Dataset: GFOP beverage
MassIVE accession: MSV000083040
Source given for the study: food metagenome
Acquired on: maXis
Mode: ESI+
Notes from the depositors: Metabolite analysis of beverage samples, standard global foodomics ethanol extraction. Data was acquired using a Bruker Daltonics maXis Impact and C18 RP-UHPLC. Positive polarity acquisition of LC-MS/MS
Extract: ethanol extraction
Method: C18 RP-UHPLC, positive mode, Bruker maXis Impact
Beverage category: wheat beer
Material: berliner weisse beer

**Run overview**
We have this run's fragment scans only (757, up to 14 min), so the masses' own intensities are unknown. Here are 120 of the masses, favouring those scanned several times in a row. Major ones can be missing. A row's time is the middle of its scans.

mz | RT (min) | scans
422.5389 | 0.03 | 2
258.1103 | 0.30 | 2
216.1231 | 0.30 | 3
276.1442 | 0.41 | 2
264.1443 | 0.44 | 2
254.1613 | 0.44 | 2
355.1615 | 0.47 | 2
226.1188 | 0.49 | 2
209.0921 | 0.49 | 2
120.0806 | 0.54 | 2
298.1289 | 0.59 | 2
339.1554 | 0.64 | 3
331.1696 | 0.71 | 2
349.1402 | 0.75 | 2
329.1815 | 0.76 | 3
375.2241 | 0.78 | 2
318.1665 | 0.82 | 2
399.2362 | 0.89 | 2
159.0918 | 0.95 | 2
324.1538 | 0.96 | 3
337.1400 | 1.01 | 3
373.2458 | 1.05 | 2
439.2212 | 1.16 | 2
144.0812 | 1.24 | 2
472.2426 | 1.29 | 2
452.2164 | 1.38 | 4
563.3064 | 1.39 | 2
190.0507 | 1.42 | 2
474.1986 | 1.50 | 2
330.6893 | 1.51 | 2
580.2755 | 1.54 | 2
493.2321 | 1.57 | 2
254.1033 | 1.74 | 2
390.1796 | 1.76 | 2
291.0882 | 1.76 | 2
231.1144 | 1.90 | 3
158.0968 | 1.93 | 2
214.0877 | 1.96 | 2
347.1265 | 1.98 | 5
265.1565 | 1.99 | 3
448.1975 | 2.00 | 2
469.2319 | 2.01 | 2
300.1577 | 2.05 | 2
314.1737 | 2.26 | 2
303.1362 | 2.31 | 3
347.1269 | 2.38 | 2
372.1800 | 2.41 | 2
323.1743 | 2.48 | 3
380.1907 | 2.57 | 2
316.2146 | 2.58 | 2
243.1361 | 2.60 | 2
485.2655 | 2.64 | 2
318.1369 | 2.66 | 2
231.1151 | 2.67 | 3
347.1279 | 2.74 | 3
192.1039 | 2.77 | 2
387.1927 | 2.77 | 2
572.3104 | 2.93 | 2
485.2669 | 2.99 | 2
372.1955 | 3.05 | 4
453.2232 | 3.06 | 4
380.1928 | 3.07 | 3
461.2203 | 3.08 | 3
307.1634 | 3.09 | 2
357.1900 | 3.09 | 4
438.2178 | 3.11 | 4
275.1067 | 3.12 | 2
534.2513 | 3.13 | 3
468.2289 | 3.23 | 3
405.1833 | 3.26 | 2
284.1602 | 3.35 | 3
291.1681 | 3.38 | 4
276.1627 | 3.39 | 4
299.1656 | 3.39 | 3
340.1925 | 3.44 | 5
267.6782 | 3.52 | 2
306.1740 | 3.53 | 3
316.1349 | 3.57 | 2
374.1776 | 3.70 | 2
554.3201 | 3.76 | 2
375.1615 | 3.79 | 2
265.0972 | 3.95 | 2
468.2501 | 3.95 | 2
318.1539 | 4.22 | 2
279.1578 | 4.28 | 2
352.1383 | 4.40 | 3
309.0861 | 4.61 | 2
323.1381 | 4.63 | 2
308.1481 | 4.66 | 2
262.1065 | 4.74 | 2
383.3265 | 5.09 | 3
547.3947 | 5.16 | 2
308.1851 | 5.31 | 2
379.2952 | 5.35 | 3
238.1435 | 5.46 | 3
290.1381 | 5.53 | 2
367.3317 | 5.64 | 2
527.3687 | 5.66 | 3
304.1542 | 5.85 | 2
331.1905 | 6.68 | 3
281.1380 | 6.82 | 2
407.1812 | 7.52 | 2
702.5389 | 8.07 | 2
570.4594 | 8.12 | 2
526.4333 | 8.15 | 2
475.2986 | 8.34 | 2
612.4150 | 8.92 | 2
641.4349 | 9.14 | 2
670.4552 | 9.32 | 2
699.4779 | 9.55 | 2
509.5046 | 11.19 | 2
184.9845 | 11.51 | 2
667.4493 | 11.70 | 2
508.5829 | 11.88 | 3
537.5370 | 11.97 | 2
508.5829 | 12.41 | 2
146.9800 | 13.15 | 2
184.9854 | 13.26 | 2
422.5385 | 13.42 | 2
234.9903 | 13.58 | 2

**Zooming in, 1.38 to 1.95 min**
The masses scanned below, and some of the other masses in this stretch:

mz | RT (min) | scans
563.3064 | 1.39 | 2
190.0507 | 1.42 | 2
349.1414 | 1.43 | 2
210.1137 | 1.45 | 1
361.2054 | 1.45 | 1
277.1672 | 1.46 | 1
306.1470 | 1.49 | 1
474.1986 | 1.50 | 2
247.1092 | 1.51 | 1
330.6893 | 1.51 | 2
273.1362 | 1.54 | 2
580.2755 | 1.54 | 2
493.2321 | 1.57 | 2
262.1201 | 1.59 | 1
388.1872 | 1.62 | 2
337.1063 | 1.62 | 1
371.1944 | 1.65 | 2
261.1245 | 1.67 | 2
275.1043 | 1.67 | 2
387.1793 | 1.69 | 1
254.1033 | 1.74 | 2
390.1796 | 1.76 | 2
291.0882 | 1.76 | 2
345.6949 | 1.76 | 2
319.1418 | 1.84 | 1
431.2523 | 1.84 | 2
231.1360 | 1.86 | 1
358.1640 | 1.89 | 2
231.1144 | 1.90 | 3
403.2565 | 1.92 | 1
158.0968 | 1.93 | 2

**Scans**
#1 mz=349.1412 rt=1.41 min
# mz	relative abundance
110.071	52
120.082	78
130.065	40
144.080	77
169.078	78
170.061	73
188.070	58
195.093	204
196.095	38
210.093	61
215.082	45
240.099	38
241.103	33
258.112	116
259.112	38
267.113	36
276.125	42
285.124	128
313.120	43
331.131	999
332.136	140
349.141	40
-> Neutral losses: H2O to 331.131, CH2O2 + H2O to 285.124. No confident formula. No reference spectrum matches.

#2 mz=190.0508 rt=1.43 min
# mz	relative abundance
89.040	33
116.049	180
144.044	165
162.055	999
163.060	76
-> Likely Kynurenic acid, O=C(O)c1cc(=O)c2ccccc2[nH]1 (C10H7NO3, [M+H]+). Class: Quinolines and derivatives.
Structure candidates for C10H7NO3 [M+H]+, most likely first: Kynurenic acid, O=C(O)c1cc(=O)c2ccccc2[nH]1 80%; 8-hydroxy-2-quinolinecarboxylic acid, O=C(O)c1ccc2cccc(O)c2n1 5%; other 15%
Peaks: 116.049 C8H6N+ (loss of C2H2O3); 144.044 C9H6NO+ (loss of CH2O2); 162.055 C9H8NO2+ (loss of CO)

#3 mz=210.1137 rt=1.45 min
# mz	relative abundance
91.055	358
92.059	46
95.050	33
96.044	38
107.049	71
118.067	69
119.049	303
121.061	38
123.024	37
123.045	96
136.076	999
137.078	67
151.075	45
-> Tyrosine ethyl ester, CCOC(=O)C(N)Cc1ccc(O)cc1; C11H15NO3, [M+H]+. No standard was run. Class: Carboxylic acids and derivatives.
Structure candidates for C11H15NO3 [M+H]+, most likely first: Tyrosine ethyl ester, CCOC(=O)C(N)Cc1ccc(O)cc1 93%; other 7%
Peaks: 91.055 C7H7+ benzyl/tropylium; 107.049 C7H7O+ hydroxybenzyl; 119.049 C8H7O+ (loss of C3H9NO2); 123.045 C7H7O2+ (loss of C4H9NO); 136.076 C8H10NO+ tyrosine immonium; 151.075 C9H11O2+ (loss of C2H5NO)

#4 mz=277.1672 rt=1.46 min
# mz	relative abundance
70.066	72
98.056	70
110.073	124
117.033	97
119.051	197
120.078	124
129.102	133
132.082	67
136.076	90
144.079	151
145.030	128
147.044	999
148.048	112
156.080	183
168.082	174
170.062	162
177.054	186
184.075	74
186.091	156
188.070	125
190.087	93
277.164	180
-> Likely Coumaroyl agmatine, NC(N)=NCCCCNC(=O)C=Cc1ccc(O)cc1 or a close isomer (C14H20N4O2, [M+H]+). Class: Cinnamic acids and derivatives.
Structure candidates for C14H20N4O2 [M+H]+, most likely first: Coumaroyl agmatine, NC(N)=NCCCCNC(=O)C=Cc1ccc(O)cc1 49%; other 51%
Peaks: 70.066 C4H8N+; 117.033 C8H5O+; 120.078 C3H10N3O2+; 129.102 C6H13N2O+; 132.082 C9H10N+; 136.076 C8H10NO+; 144.079 C10H10N+; 145.030 C9H5O2+; 147.044 C9H7O2+; 156.080 C11H10N+; 168.082 C12H10N+; 170.062 C11H8NO+; 184.075 C12H10NO+; 186.091 C12H12NO+ (loss of C2H9N3O); 188.070 C11H10NO2+ (loss of C3H11N3); 190.087 C11H12NO2+ (loss of C3H9N3); 277.164 precursor

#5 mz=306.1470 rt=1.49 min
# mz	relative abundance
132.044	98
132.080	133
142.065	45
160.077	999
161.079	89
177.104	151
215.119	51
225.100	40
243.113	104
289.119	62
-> [M+H]+ of C15H19N3O4; best candidate, uncertain: NC(CCC(=O)NCCc1c[nH]c2ccc(O)cc12)C(=O)O. Class: Carboxylic acids and derivatives.
Structure candidates for C15H19N3O4 [M+H]+, most likely first: NC(CCC(=O)NCCc1c[nH]c2ccc(O)cc12)C(=O)O 53%; NC(=O)CCC(NCCc1c[nH]c2ccc(O)cc12)C(=O)O 9%; other 38%
Peaks: 132.044 C8H6NO+; 132.080 C9H10N+; 142.065 C10H8N+; 160.077 C10H10NO+; 177.104 C10H13N2O+; 215.119 C13H15N2O+ (loss of C2H5NO3); 243.113 C14H15N2O2+ (loss of CH5NO2); 289.119 C15H17N2O4+ (loss of NH3)

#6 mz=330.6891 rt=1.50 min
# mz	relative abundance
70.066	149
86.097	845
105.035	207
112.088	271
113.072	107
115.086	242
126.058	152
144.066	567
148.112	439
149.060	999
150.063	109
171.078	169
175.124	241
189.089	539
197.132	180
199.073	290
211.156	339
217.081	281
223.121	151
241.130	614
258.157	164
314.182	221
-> Fragments with one fitting formula: 115.086 C5H11N2O+, 113.072 C5H9N2O+, 86.097 C5H12N+, 70.066 C4H8N+. No confident formula. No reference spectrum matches.

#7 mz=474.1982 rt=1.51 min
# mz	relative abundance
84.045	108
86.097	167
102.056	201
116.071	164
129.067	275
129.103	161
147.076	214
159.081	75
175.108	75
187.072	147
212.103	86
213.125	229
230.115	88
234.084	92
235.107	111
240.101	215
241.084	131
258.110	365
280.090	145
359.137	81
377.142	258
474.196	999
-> Ion C20H29N5NaO7+, likely [M+Na]+ of C20H29N5O7; structure open. Class: Polypeptides. Another ion of the same compound would help confirm this.
Peaks: 84.045 C4H6NO+; 86.097 C5H12N+; 102.056 C4H8NO2+; 116.071 C5H10NO2+; 129.103 C6H13N2O+; 147.076 C5H11N2O3+; 159.081 C11H11O+; 175.108 C7H15N2O3+; 359.137 C17H19N4O5+; 474.196 precursor

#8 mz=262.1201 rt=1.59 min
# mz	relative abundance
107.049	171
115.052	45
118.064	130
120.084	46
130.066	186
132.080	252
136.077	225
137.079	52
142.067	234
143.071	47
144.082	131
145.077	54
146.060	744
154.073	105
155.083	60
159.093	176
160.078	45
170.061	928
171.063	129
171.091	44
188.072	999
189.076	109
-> Tentatively Glycyl-tryptophan, NCC(=O)NC(Cc1c[nH]c2ccccc12)C(=O)O or a related isomer (C13H15N3O3, [M+H]+). Class: Carboxylic acids and derivatives.
Peaks: 107.049 C7H7O+; 115.052 C4H7N2O2+; 118.064 C8H8N+; 130.066 C9H8N+; 132.080 C9H10N+; 136.077 C8H10NO+; 142.067 C10H8N+; 144.082 C10H10N+; 145.077 C9H9N2+; 146.060 C9H8NO+; 170.061 C11H8NO+ (loss of C2H8N2O2); 171.091 C11H11N2+ (loss of C2H5NO3); 188.072 C11H10NO2+ (loss of C2H6N2O)

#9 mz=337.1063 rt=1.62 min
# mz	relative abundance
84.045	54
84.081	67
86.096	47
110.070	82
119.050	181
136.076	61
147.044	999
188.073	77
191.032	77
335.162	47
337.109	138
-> Tentative composition C20H17O5+.
Structure candidates for C20H16O5 [M+H]+, most likely first: O=C(C=Cc1ccc(O)cc1)CC(=O)C=Cc1ccc2c(c1)OCO2 20%; O=C(C=Cc1ccc(O)cc1)CC(=O)C=Cc1ccccc1C(=O)O 4%; O=C(C=Cc1ccc(O)cc1)CC(=O)C=Cc1cccc(C(=O)O)c1 4%; other 72%
Peaks: 119.050 C8H7O+; 147.044 C9H7O2+; 337.109 precursor

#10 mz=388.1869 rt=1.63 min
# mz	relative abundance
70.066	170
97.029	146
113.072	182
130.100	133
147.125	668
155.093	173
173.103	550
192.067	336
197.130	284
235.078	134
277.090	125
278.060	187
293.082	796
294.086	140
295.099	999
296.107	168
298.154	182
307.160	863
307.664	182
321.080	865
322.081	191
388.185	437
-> Fragments with one fitting formula: 147.125 C5H15N4O+, 113.072 C5H9N2O+, 70.066 C4H8N+. No confident formula. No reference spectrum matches.

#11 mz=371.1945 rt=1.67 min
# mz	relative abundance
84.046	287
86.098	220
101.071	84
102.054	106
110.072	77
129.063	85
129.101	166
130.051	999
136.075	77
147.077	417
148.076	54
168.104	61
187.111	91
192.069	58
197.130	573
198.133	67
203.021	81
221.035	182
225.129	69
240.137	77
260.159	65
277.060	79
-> Fragments with one fitting formula: 102.054 C4H8NO2+, 101.071 C4H9N2O+, 86.098 C5H12N+, 84.046 C4H6NO+. No confident formula. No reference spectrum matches.

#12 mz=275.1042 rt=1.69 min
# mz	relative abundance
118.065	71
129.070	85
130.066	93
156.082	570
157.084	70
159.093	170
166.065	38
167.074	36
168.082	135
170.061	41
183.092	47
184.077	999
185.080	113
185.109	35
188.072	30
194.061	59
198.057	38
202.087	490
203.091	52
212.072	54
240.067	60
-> Ranked ion formulas (unconfirmed): C14H15N2O4+, score 0.82. If right, neutral C14H14N2O4, [M+H]+. If C14H15N2O4+: fragments: 240.067 C14H10NO3+, 212.072 C13H10NO2+, 202.087 C12H12NO2+, 194.061 C13H8NO+, 184.077 C12H10NO+, 183.092 C12H11N2+, 170.061 C11H8NO+, 168.082 C12H10N+, 159.093 C10H11N2+, 156.082 C11H10N+, 130.066 C9H8N+, 129.070 C10H9+, 118.065 C8H8N+. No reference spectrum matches.

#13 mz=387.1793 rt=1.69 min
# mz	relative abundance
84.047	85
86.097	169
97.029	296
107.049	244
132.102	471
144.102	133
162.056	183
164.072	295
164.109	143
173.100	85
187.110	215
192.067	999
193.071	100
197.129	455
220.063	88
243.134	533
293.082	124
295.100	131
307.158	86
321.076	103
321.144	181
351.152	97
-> Tentative composition C17H27N2O8+.
Peaks: 86.097 C5H12N+; 97.029 C5H5O2+; 107.049 C7H7O+; 132.102 C6H14NO2+; 144.102 C7H14NO2+; 162.056 C9H8NO2+; 192.067 C10H10NO3+; 197.129 C10H17N2O2+; 243.134 C11H19N2O4+; 321.144 C16H21N2O5+; 351.152 C17H23N2O6+ (loss of 2 H2O)

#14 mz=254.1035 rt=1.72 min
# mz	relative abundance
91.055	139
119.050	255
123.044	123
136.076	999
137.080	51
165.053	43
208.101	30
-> [M+H]+ of C12H15NO5; best candidate, uncertain: N-Lactoyl-tyrosine (N-Lac-Tyr), CC(O)C(=O)NC(Cc1ccc(O)cc1)C(=O)O. Class: Carboxylic acids and derivatives.
Structure candidates for C12H15NO5 [M+H]+, most likely first: N-Lactoyl-tyrosine (N-Lac-Tyr), CC(O)C(=O)NC(Cc1ccc(O)cc1)C(=O)O 67%; other 33%
Peaks: 91.055 C7H7+; 119.050 C8H7O+; 123.044 C7H7O2+; 136.076 C8H10NO+

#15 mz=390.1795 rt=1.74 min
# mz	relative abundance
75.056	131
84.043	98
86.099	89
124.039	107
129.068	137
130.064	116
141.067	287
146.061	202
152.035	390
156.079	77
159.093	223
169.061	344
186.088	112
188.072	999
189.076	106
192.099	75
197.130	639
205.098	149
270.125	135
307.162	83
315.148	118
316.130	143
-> Neutral losses: C2H5NO2 to 315.148. Fragments with one fitting formula: 75.056 C2H7N2O+. No confident formula. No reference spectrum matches.

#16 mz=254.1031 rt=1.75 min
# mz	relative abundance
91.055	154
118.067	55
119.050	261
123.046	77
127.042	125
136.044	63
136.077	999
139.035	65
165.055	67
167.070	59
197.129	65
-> [M+H]+ of C12H15NO5; best candidate, uncertain: N-Lactoyl-tyrosine (N-Lac-Tyr), CC(O)C(=O)NC(Cc1ccc(O)cc1)C(=O)O. Class: Carboxylic acids and derivatives.
Structure candidates for C12H15NO5 [M+H]+, most likely first: N-Lactoyl-tyrosine (N-Lac-Tyr), CC(O)C(=O)NC(Cc1ccc(O)cc1)C(=O)O 65%; other 35%
Peaks: 91.055 C7H7+; 118.067 C8H8N+; 119.050 C8H7O+; 123.046 C7H7O2+; 136.077 C8H10NO+; 165.055 C9H9O3+ (loss of C3H7NO2); 167.070 C9H11O3+ (loss of C3H5NO2)

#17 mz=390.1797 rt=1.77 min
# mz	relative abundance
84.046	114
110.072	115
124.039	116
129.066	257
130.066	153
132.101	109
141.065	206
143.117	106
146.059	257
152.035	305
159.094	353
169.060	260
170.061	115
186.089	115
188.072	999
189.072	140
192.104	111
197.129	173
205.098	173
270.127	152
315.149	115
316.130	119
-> Neutral losses: C2H5NO2 to 315.149. No confident formula. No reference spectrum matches.

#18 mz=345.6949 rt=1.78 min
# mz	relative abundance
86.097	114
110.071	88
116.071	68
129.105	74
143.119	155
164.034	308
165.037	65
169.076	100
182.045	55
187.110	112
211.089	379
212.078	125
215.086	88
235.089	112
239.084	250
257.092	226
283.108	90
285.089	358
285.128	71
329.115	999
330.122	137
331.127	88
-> Fragments with one fitting formula: 143.119 C7H15N2O+, 116.071 C5H10NO2+, 86.097 C5H12N+. No confident formula. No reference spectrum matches.

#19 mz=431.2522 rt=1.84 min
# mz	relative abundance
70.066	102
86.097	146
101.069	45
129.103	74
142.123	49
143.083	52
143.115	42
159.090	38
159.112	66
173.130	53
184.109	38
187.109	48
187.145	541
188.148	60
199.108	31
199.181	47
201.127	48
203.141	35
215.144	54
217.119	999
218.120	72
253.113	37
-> Ion C19H35N4O7+, likely [M+H]+ of C19H34N4O7; structure open. Class: Polypeptides.
Structure candidates for C19H34N4O7 [M+H]+, most likely first: CCC(C)C(N)C(=O)NC(C(=O)N1CCCC1C(=O)NC(C(=O)O)C(C)O)C(C)O (in silico) 20%; other 80%
Peaks: 70.066 C4H8N+; 86.097 C5H12N+; 101.069 C4H9N2O+; 129.103 C6H13N2O+; 142.123 C8H16NO+; 143.083 C6H11N2O2+; 159.112 C7H15N2O2+; 173.130 C8H17N2O2+; 187.109 C8H15N2O3+; 187.145 C9H19N2O2+; 199.181 C11H23N2O+; 201.127 C14H17O+; 215.144 C15H19O+; 217.119 C9H17N2O4+

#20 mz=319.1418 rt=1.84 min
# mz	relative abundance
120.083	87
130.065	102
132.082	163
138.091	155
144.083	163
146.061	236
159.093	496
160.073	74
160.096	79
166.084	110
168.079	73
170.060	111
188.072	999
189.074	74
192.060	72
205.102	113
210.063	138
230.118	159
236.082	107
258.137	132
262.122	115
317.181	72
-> Tentative composition C15H19N4O4+. This spectrum alone may not be enough to confirm it.
Peaks: 130.065 C9H8N+; 132.082 C9H10N+; 138.091 C8H12NO+; 146.061 C9H8NO+; 159.093 C10H11N2+; 160.073 C5H10N3O3+; 166.084 C4H12N3O4+; 170.060 C11H8NO+; 188.072 C11H10NO2+; 230.118 C14H16NO2+ (loss of CH3N3O2); 236.082 C14H10N3O+

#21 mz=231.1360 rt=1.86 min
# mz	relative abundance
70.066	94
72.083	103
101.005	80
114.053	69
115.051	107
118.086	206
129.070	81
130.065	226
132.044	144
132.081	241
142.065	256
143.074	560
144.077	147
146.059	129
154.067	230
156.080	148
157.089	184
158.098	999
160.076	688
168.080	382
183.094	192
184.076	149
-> Fragments with one fitting formula: 129.070 C10H9+, 70.066 C4H8N+. No confident formula. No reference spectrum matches.

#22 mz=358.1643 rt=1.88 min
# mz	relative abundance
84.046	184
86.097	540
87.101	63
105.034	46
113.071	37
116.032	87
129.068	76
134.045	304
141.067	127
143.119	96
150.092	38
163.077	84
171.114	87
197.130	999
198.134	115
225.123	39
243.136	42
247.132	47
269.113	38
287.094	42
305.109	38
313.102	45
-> Ion C15H24N3O7+, likely [M+H]+ of C15H23N3O7; structure open.
Peaks: 84.046 C4H6NO+; 86.097 C5H12N+; 105.034 C7H5O+; 134.045 C4H8NO4+; 141.067 C6H9N2O2+; 143.119 C7H15N2O+; 163.077 C10H11O2+; 171.114 C8H15N2O2+; 197.130 C10H17N2O2+; 313.102 C13H17N2O7+ (loss of C2H7N)

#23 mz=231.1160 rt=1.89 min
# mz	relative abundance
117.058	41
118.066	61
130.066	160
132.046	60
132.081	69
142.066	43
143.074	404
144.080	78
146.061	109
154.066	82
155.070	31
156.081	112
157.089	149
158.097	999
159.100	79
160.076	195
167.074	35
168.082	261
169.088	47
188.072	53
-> Likely Tetrahydroharman-3-carboxylic acid, CC1NC(C(=O)O)Cc2c1[nH]c1ccccc21 or a close isomer (C13H14N2O2, [M+H]+). Class: Harmala alkaloids.
Structure candidates for C13H14N2O2 [M+H]+, most likely first: Tetrahydroharman-3-carboxylic acid, CC1NC(C(=O)O)Cc2c1[nH]c1ccccc21 43%; other 57%
Peaks: 118.066 C8H8N+; 130.066 C9H8N+; 132.046 C8H6NO+ (loss of C5H9NO); 132.081 C9H10N+ (loss of C4H5NO2); 142.066 C10H8N+ (loss of C3H7NO2); 146.061 C9H8NO+ (loss of C4H7NO); 154.066 C11H8N+ (loss of C2H7NO2); 156.081 C11H10N+ (loss of C2H5NO2); 158.097 C11H12N+ (loss of C2H3NO2); 160.076 C10H10NO+ (loss of C3H5NO); 168.082 C12H10N+ (loss of CH5NO2); 188.072 C11H10NO2+ (loss of C2H5N)

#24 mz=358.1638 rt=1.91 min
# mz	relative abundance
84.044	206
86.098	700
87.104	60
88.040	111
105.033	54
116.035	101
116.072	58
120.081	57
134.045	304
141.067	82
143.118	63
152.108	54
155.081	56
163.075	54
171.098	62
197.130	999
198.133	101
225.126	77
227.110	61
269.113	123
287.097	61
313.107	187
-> Ion C15H24N3O7+, likely [M+H]+ of C15H23N3O7; structure open.
Peaks: 84.044 C4H6NO+; 86.098 C5H12N+; 88.040 C3H6NO2+; 105.033 C7H5O+; 116.035 C4H6NO3+; 120.081 C8H10N+; 134.045 C4H8NO4+; 141.067 C6H9N2O2+; 143.118 C7H15N2O+; 152.108 C9H14NO+; 155.081 C7H11N2O2+; 163.075 C10H11O2+; 197.130 C10H17N2O2+; 269.113 C12H17N2O5+ (loss of C3H7NO2)

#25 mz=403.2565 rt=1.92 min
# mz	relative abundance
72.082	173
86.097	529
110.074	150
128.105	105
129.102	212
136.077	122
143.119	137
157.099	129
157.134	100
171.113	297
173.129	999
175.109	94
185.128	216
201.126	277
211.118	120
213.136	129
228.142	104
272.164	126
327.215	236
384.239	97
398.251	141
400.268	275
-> Fragments with one fitting formula: 143.119 C7H15N2O+, 86.097 C5H12N+, 72.082 C4H10N+. No confident formula. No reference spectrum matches.

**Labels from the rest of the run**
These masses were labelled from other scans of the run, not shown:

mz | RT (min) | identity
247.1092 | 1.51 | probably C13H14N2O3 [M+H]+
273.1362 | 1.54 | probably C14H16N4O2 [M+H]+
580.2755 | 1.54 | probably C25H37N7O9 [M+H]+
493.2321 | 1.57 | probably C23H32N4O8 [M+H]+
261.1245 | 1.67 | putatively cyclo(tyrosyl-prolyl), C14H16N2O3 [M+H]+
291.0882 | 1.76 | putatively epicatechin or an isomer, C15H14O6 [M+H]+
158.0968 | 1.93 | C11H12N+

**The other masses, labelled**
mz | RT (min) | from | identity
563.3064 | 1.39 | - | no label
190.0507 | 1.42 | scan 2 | likely Kynurenic acid, C10H7NO3 [M+H]+
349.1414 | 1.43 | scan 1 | no label
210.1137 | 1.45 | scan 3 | Tyrosine ethyl ester, C11H15NO3 [M+H]+
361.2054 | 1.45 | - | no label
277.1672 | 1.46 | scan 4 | likely Coumaroyl agmatine or an isomer, C14H20N4O2 [M+H]+
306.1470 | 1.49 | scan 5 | tentatively NC(CCC(=O)NCCc1c[nH]c2ccc(O)cc12)C(=O)O, C15H19N3O4 [M+H]+
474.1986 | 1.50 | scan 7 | probably C20H29N5O7 [M+Na]+
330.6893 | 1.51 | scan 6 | no label
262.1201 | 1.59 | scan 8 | tentatively Glycyl-tryptophan or an isomer, C13H15N3O3 [M+H]+
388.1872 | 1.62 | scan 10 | no label
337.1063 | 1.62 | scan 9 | tentatively C20H17O5+
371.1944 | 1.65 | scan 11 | no label
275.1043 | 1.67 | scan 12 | no label
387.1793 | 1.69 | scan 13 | tentatively C17H27N2O8+
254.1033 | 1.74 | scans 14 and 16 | tentatively N-Lactoyl-tyrosine (N-Lac-Tyr), C12H15NO5 [M+H]+
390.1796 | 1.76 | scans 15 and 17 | no label
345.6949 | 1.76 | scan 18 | no label
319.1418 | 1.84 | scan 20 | tentatively C15H19N4O4+
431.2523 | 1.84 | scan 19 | probably C19H34N4O7 [M+H]+
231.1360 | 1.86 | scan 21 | no label
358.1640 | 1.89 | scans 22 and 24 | probably C15H23N3O7 [M+H]+
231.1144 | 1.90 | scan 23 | likely Tetrahydroharman-3-carboxylic acid or an isomer, C13H14N2O2 [M+H]+
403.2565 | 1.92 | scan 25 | no label